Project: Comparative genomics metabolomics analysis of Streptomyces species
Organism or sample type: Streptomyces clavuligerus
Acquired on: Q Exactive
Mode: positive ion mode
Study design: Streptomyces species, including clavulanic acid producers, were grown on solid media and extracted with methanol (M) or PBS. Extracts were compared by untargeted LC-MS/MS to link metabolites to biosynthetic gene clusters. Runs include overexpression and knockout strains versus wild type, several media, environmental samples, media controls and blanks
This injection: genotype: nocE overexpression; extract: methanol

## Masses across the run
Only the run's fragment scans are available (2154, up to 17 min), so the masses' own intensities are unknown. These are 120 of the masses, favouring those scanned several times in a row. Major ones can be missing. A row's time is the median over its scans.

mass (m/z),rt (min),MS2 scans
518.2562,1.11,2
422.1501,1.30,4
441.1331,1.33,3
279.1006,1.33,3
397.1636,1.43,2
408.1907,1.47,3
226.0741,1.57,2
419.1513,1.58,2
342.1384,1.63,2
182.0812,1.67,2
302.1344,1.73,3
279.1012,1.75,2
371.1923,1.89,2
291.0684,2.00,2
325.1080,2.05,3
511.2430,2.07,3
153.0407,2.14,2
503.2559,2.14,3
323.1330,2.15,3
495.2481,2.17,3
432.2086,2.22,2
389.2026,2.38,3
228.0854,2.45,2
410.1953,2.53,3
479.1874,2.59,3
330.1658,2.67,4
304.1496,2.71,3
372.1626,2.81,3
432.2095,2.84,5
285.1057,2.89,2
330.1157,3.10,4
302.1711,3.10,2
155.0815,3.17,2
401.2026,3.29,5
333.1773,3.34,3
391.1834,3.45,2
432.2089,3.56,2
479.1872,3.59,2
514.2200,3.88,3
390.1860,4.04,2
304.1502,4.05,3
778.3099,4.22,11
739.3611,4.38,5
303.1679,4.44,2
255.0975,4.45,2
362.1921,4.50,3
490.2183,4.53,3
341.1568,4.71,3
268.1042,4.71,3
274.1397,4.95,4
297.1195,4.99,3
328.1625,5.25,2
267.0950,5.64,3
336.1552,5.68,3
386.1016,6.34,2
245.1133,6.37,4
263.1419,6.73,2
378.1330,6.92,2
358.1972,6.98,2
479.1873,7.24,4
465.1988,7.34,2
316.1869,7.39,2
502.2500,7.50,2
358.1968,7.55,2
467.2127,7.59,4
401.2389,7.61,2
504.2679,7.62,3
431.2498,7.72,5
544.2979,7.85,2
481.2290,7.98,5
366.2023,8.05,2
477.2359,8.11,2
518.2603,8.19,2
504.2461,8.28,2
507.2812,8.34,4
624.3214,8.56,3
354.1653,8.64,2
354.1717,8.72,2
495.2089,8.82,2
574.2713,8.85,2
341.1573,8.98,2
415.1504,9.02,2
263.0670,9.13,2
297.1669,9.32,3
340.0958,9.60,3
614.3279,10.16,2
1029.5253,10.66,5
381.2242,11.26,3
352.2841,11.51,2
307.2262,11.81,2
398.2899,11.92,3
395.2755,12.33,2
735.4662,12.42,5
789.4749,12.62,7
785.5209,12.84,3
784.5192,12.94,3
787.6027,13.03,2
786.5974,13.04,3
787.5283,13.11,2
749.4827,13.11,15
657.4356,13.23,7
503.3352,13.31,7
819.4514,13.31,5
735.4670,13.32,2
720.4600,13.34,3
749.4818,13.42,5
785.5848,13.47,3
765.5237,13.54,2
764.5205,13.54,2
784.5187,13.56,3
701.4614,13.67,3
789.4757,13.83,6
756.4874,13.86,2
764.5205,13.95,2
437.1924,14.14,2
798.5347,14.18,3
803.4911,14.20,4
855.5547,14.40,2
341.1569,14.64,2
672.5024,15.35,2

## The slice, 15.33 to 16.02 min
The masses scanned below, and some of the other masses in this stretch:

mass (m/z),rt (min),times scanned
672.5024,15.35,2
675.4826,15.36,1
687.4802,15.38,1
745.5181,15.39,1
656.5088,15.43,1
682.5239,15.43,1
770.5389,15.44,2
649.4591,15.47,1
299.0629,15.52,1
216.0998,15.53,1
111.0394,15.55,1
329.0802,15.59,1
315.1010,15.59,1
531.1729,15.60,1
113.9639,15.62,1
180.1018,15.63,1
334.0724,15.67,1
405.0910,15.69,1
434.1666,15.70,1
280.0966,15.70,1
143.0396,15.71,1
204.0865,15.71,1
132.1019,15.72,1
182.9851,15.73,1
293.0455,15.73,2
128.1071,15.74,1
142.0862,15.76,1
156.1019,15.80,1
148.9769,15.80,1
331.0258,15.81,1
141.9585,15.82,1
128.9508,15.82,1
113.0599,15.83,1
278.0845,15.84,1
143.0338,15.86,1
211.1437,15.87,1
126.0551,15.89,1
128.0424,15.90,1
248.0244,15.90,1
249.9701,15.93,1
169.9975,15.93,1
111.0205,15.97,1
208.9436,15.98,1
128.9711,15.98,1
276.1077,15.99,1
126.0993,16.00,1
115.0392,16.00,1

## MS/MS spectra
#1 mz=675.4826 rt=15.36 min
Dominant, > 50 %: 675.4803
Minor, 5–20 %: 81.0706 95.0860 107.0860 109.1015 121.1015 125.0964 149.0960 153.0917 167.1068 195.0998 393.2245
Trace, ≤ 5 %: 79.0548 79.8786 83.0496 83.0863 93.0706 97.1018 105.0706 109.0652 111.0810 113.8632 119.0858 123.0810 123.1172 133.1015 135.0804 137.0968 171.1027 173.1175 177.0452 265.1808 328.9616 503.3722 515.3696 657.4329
By mass alone: 173.1175 C9H17O3+, 153.0917 C9H13O2+, 149.0960 C10H13O+, 137.0968 C9H13O+, 135.0804 C9H11O+, 133.1015 C10H13+, 125.0964 C8H13O+, 123.1172 C9H15+, 123.0810 C8H11O+, 121.1015 C9H13+, 119.0858 C9H11+, 111.0810 C7H11O+, 109.1015 C8H13+, 109.0652 C7H9O+, 107.0860 C8H11+, 105.0706 C8H9+, 97.1018 C7H13+, 95.0860 C7H11+, 93.0706 C7H9+, 83.0863 C6H11+, 83.0496 C5H7O+, 79.0548 C6H7+.

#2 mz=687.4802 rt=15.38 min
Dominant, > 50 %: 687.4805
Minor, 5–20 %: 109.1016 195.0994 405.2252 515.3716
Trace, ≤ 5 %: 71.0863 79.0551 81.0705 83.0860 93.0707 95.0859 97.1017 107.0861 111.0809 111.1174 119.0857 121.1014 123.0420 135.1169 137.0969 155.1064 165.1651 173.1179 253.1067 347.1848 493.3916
Ion formula probably C39H68NaO8+.
Peaks: 79.0551 = C6H7+ | 81.0705 = C6H9+ | 83.0860 = C6H11+ | 93.0707 = C7H9+ | 95.0859 = C7H11+ | 97.1017 = C7H13+ | 107.0861 = C8H11+ | 109.1016 = C8H13+ | 111.0809 = C7H11O+ | 119.0857 = C9H11+ | 121.1014 = C9H13+ | 123.0420 = C5H8NaO2+ | 135.1169 = C10H15+ | 155.1064 = C9H15O2+ | 165.1651 = C12H21+ | 173.1179 = C9H17O3+ | 195.0994 = C9H16NaO3+ | 347.1848 = C18H28NaO5+ | 405.2252 = C21H34NaO6+ | 493.3916 = C30H53O5+ | 515.3716 = C30H52NaO5+ | 687.4805 = C39H68NaO8+ precursor

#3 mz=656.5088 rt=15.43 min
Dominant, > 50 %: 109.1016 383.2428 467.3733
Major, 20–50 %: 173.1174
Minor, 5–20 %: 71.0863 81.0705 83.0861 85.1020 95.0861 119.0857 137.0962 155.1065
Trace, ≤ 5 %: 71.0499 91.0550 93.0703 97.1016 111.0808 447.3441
Ion formula probably C37H70NO8+.
Peaks: 71.0863 = C5H11+ | 81.0705 = C6H9+ | 83.0861 = C6H11+ | 85.1020 = C6H13+ | 91.0550 = C7H7+ | 95.0861 = C7H11+ | 109.1016 = C8H13+ | 119.0857 = C9H11+ | 137.0962 = C9H13O+ | 155.1065 = C9H15O2+ | 173.1174 = C9H17O3+ | 383.2428 = C21H35O6+ | 467.3733 = C28H51O5+

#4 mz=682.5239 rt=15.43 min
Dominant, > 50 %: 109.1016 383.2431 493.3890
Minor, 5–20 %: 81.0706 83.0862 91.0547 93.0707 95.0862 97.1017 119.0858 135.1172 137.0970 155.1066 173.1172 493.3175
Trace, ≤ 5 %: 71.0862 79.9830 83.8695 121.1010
Ion formula probably C39H72NO8+.
Peaks: 81.0706 = C6H9+ | 83.0862 = C6H11+ | 91.0547 = C7H7+ | 93.0707 = C7H9+ | 95.0862 = C7H11+ | 97.1017 = C7H13+ | 109.1016 = C8H13+ | 119.0858 = C9H11+ | 121.1010 = C9H13+ | 135.1172 = C10H15+ | 137.0970 = C9H13O+ | 155.1066 = C9H15O2+ | 173.1172 = C9H17O3+ | 383.2431 = C21H35O6+ | 493.3890 = C30H53O5+

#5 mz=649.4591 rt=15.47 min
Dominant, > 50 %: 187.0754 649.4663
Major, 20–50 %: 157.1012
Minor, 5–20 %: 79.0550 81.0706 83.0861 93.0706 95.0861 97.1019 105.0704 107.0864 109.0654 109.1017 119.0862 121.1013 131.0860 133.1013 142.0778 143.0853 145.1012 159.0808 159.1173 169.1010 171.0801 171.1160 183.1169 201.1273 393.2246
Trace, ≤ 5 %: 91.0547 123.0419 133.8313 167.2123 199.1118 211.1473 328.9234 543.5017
By mass alone: 169.1010 C13H13+, 159.1173 C12H15+, 157.1012 C12H13+, 145.1012 C11H13+, 143.0853 C11H11+, 133.1013 C10H13+, 131.0860 C10H11+, 121.1013 C9H13+, 119.0862 C9H11+, 109.1017 C8H13+, 109.0654 C7H9O+, 105.0704 C8H9+, 97.1019 C7H13+, 95.0861 C7H11+, 93.0706 C7H9+, 91.0547 C7H7+, 83.0861 C6H11+, 81.0706 C6H9+. Tentative formulas, best first: C45H61O3+, score 0.09.

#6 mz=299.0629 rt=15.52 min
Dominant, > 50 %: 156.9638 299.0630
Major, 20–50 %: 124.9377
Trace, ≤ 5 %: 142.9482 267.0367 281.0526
Likely inorganic or metal-containing ion. Confidence 0.80.

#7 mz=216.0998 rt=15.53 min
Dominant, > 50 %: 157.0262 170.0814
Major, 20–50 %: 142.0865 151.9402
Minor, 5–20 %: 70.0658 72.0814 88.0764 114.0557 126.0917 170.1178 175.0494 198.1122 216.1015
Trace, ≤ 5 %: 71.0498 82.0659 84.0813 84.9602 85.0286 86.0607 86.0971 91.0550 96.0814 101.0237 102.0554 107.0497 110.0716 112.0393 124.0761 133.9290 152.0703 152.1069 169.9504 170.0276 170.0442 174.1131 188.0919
Losses from the precursor: C3H9N to 157.0262. By mass alone: 170.0814 C8H12NO3+, 142.0865 C7H12NO2+, 126.0917 C7H12NO+, 114.0557 C5H8NO2+, 88.0764 C4H10NO+, 72.0814 C4H10N+, 70.0658 C4H8N+.

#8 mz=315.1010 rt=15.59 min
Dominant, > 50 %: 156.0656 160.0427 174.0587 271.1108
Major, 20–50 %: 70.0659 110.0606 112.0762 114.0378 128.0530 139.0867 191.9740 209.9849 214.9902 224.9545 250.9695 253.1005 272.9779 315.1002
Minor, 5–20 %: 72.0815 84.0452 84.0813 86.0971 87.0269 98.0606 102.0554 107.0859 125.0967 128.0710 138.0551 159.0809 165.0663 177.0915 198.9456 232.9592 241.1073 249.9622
Likely formula C13H18N2O5S ([M+H]+, ion C13H19N2O5S+). Confidence 0.95.
Peaks: 70.0659 = C4H8N+ | 72.0815 = C4H10N+ | 84.0452 = C4H6NO+ | 84.0813 = C5H10N+ | 86.0971 = C5H12N+ | 87.0269 = C4H7S+ | 98.0606 = C5H8NO+ | 102.0554 = C4H8NO2+ | 107.0859 = C8H11+ | 110.0606 = C6H8NO+ | 112.0762 = C6H10NO+ | 114.0378 = C5H8NS+ | 125.0967 = C8H13O+ | 128.0530 = C6H10NS+ | 128.0710 = C6H10NO2+ | 138.0551 = C7H8NO2+ | 139.0867 = C7H11N2O+ | 156.0656 = C7H10NO3+ | 159.0809 = C11H11O+ | 160.0427 = C6H10NO2S+ | 165.0663 = C8H9N2O2+ | 174.0587 = C7H12NO2S+ | 177.0915 = C11H13O2+ | 241.1073 = C12H17O5+ | 253.1005 = C12H17N2O2S+ | 271.1108 = C12H19N2O3S+ | 315.1002 = C13H19N2O5S+ precursor

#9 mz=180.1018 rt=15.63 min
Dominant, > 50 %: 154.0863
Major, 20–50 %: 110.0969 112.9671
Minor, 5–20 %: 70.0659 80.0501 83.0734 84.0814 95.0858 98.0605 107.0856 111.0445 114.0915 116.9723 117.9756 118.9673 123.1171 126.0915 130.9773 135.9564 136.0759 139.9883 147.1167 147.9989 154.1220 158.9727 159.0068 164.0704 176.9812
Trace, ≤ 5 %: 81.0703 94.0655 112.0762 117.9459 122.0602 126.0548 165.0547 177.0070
Composition C10H14NO2+; not identified further. Confidence 0.97.
Peaks: 70.0659 = C4H8N+ | 80.0501 = C5H6N+ | 81.0703 = C6H9+ | 84.0814 = C5H10N+ | 95.0858 = C7H11+ | 98.0605 = C5H8NO+ | 107.0856 = C8H11+ | 110.0969 = C7H12N+ | 111.0445 = C6H7O2+ | 114.0915 = C6H12NO+ | 122.0602 = C7H8NO+ | 126.0548 = C6H8NO2+ | 126.0915 = C7H12NO+ | 136.0759 = C8H10NO+ | 154.0863 = C8H12NO2+ | 164.0704 = C9H10NO2+

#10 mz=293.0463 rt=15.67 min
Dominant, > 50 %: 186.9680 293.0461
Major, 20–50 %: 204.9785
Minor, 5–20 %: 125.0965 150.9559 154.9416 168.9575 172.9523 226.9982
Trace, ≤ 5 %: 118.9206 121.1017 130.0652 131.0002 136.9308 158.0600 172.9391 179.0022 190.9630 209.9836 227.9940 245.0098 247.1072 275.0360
Likely inorganic or metal-containing ion. Confidence 0.80.

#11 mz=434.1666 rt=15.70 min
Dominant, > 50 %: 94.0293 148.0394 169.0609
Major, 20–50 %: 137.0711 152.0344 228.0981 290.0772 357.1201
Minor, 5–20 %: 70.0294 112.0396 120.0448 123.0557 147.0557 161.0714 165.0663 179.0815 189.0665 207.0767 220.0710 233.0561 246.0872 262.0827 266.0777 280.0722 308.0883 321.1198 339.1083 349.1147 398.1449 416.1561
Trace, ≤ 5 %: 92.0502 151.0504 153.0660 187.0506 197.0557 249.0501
Ion formula probably C19H24N5O7+. Confidence 0.51.
Peaks: 70.0294 = C3H4NO+ | 92.0502 = C6H6N+ | 94.0293 = C5H4NO+ | 112.0396 = C5H6NO2+ | 120.0448 = C7H6NO+ | 123.0557 = C6H7N2O+ | 137.0711 = C7H9N2O+ | 147.0557 = C8H7N2O+ | 148.0394 = C8H6NO2+ | 152.0344 = C7H6NO3+ | 153.0660 = C7H9N2O2+ | 161.0714 = C9H9N2O+ | 165.0663 = C8H9N2O2+ | 169.0609 = C7H9N2O3+ | 179.0815 = C9H11N2O2+ | 189.0665 = C10H9N2O2+ | 207.0767 = C10H11N2O3+ | 228.0981 = C9H14N3O4+ | 233.0561 = C11H9N2O4+ | 246.0872 = C12H12N3O3+ | 262.0827 = C12H12N3O4+ | 266.0777 = C11H12N3O5+ | 290.0772 = C13H12N3O5+ | 308.0883 = C13H14N3O6+ | 321.1198 = C14H17N4O5+ | 349.1147 = C15H17N4O6+ | 357.1201 = C17H17N4O5+ | 416.1561 = C19H22N5O6+

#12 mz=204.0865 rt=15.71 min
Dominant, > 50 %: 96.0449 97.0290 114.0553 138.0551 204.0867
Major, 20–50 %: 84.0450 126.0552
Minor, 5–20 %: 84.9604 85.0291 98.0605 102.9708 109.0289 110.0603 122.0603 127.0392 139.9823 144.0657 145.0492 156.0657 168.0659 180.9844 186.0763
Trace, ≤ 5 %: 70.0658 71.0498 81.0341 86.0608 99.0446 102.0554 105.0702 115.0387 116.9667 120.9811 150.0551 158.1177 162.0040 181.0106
Composition C8H14NO5+; not identified further. Confidence 1.00. Class: Organooxygen compounds.
Ranked candidates: CC1=NC2C(O1)OC(CO)C(O)C2O as [M+H]+: 0.20 | N-acetylglucosamine, CC(=O)NC1C(O)OC(CO)C(O)C1O as [M+H-H2O]+: 0.05 | not listed: 0.75
Peaks: 81.0341 = C5H5O+ | 84.0450 = C4H6NO+ | 85.0291 = C4H5O2+ | 86.0608 = C4H8NO+ | 96.0449 = C5H6NO+ | 97.0290 = C5H5O2+ | 98.0605 = C5H8NO+ | 99.0446 = C5H7O2+ | 109.0289 = C6H5O2+ | 110.0603 = C6H8NO+ | 114.0553 = C5H8NO2+ | 122.0603 = C7H8NO+ | 126.0552 = C6H8NO2+ | 127.0392 = C6H7O3+ | 138.0551 = C7H8NO2+ | 144.0657 = C6H10NO3+ | 145.0492 = C6H9O4+ | 150.0551 = C8H8NO2+ | 156.0657 = C7H10NO3+ | 168.0659 = C8H10NO3+ | 186.0763 = C8H12NO4+ | 204.0867 = C8H14NO5+ precursor

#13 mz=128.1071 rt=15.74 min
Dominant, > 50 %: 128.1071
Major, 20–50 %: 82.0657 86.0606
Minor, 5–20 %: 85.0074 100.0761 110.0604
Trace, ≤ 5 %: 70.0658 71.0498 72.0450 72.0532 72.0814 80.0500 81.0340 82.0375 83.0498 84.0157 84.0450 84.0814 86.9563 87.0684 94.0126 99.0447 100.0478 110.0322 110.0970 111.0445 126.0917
Composition C7H14NO+; not identified further. Confidence 0.95.
Peaks: 70.0658 = C4H8N+ | 71.0498 = C4H7O+ | 72.0814 = C4H10N+ | 80.0500 = C5H6N+ | 82.0657 = C5H8N+ | 83.0498 = C5H7O+ | 84.0814 = C5H10N+ | 86.0606 = C4H8NO+ | 100.0761 = C5H10NO+ | 110.0970 = C7H12N+ | 128.1071 = C7H14NO+ precursor

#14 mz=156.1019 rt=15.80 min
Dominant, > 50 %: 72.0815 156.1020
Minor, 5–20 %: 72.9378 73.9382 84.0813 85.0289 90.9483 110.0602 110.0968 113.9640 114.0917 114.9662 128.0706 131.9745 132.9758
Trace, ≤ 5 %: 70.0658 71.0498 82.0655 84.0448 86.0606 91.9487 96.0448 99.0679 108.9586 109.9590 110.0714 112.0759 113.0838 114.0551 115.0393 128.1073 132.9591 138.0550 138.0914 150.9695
Composition C8H14NO2+; not identified further. Confidence 0.98.
Peaks: 72.0815 = C4H10N+ | 84.0813 = C5H10N+ | 85.0289 = C4H5O2+ | 86.0606 = C4H8NO+ | 96.0448 = C5H6NO+ | 110.0602 = C6H8NO+ | 110.0968 = C7H12N+ | 114.0551 = C5H8NO2+ | 114.0917 = C6H12NO+ | 128.0706 = C6H10NO2+ | 128.1073 = C7H14NO+ | 138.0914 = C8H12NO+ | 156.1020 = C8H14NO2+ precursor

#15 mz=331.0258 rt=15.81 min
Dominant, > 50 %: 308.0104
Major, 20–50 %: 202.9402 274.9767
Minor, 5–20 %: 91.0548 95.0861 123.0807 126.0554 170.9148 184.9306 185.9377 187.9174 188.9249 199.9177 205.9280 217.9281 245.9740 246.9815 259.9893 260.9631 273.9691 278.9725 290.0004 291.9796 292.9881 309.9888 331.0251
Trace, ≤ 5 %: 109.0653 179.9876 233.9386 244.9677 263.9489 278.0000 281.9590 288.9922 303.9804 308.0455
By mass alone: 126.0554 C6H8NO2+, 123.0807 C8H11O+, 95.0861 C7H11+, 91.0548 C7H7+.

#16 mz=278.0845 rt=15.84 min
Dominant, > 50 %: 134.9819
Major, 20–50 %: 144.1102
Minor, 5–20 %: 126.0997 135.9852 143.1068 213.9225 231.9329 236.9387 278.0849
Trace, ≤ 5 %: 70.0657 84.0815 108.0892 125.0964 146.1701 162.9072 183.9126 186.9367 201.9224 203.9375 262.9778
Ion formula probably C9H19NaO6P+. The selected precursor is its M+1 isotope peak. Confidence 0.61.

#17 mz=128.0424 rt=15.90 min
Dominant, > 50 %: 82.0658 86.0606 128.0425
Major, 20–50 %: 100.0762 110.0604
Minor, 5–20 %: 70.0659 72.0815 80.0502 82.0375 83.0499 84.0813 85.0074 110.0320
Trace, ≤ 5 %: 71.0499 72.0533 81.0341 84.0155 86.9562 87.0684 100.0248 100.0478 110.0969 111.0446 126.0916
By mass alone: 82.0658 C5H8N+, 80.0502 C5H6N+.

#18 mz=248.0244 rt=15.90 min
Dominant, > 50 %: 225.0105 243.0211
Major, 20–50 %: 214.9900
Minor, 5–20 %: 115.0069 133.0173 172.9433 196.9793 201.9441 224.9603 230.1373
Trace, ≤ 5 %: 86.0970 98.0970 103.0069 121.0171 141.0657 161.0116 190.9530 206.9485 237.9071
Likely metal adduct ion. Confidence 0.53.

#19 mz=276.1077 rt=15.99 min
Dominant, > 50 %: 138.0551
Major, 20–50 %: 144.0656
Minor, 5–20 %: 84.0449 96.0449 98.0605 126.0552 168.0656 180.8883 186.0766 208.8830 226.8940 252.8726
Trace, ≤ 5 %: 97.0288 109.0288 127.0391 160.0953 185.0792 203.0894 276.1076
[M+H-H2O]+ of C11H19NO8, probably N-Acetylmuramic Acid, CC(=O)NC1C(O)OC(CO)C(O)C1OC(C)C(=O)O. Confidence 0.75.
Ranked candidates: N-Acetylmuramic Acid, CC(=O)NC1C(O)OC(CO)C(O)C1OC(C)C(=O)O as [M+H-H2O]+: 0.75 | CC(O)=NC1C2OCC(O2)C(O)C1OC(C)C(=O)O as [M+H]+: 0.13 | not listed: 0.12
Peaks: 84.0449 = C4H6NO+ | 96.0449 = C5H6NO+ | 98.0605 = C5H8NO+ | 109.0288 = C6H5O2+ | 126.0552 = C6H8NO2+ | 138.0551 = C7H8NO2+ | 144.0656 = C6H10NO3+ | 168.0656 = C8H10NO3+ | 186.0766 = C8H12NO4+ | 276.1076 = C11H18NO7+ precursor

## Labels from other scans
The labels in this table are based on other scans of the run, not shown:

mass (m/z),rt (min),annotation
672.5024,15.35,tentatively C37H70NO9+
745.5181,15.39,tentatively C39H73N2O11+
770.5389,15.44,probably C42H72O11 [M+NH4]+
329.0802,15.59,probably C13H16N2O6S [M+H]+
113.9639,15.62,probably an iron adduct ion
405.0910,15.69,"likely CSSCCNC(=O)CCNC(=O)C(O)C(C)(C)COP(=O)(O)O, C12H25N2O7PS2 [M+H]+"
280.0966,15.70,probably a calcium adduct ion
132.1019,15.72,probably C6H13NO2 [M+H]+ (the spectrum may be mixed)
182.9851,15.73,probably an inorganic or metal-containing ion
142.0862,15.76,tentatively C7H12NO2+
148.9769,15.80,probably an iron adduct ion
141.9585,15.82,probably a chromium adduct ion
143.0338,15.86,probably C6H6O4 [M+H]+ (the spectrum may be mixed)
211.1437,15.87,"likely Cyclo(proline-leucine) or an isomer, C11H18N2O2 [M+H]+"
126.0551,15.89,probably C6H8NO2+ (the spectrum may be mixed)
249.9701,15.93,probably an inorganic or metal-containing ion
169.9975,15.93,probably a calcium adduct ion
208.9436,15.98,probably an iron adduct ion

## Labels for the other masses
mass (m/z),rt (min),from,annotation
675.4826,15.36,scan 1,unassigned
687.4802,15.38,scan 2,tentatively C39H68NaO8+
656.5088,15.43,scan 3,tentatively C37H70NO8+
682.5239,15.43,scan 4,tentatively C39H72NO8+
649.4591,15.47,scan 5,unassigned
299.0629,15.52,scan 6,probably an inorganic or metal-containing ion
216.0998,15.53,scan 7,unassigned
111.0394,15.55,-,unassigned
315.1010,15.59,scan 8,probably C13H18N2O5S [M+H]+
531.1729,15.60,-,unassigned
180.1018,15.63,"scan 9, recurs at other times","C10H14NO2+ (perhaps background, or a peak's tail)"
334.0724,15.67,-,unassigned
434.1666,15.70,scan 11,tentatively C19H24N5O7+
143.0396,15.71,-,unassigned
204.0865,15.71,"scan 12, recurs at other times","C8H14NO5+ (perhaps background, or a peak's tail)"
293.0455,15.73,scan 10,probably an inorganic or metal-containing ion
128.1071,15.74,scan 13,C7H14NO+
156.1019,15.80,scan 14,C8H14NO2+
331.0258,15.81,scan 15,unassigned
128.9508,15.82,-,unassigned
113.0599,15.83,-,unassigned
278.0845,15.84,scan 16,perhaps an isotope peak of C9H19NaO6P+
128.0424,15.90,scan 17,unassigned
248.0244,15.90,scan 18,probably a metal adduct ion
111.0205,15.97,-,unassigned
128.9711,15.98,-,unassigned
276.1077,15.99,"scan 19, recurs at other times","likely N-Acetylmuramic Acid, C11H19NO8 [M+H-H2O]+ (perhaps background, or a peak's tail)"
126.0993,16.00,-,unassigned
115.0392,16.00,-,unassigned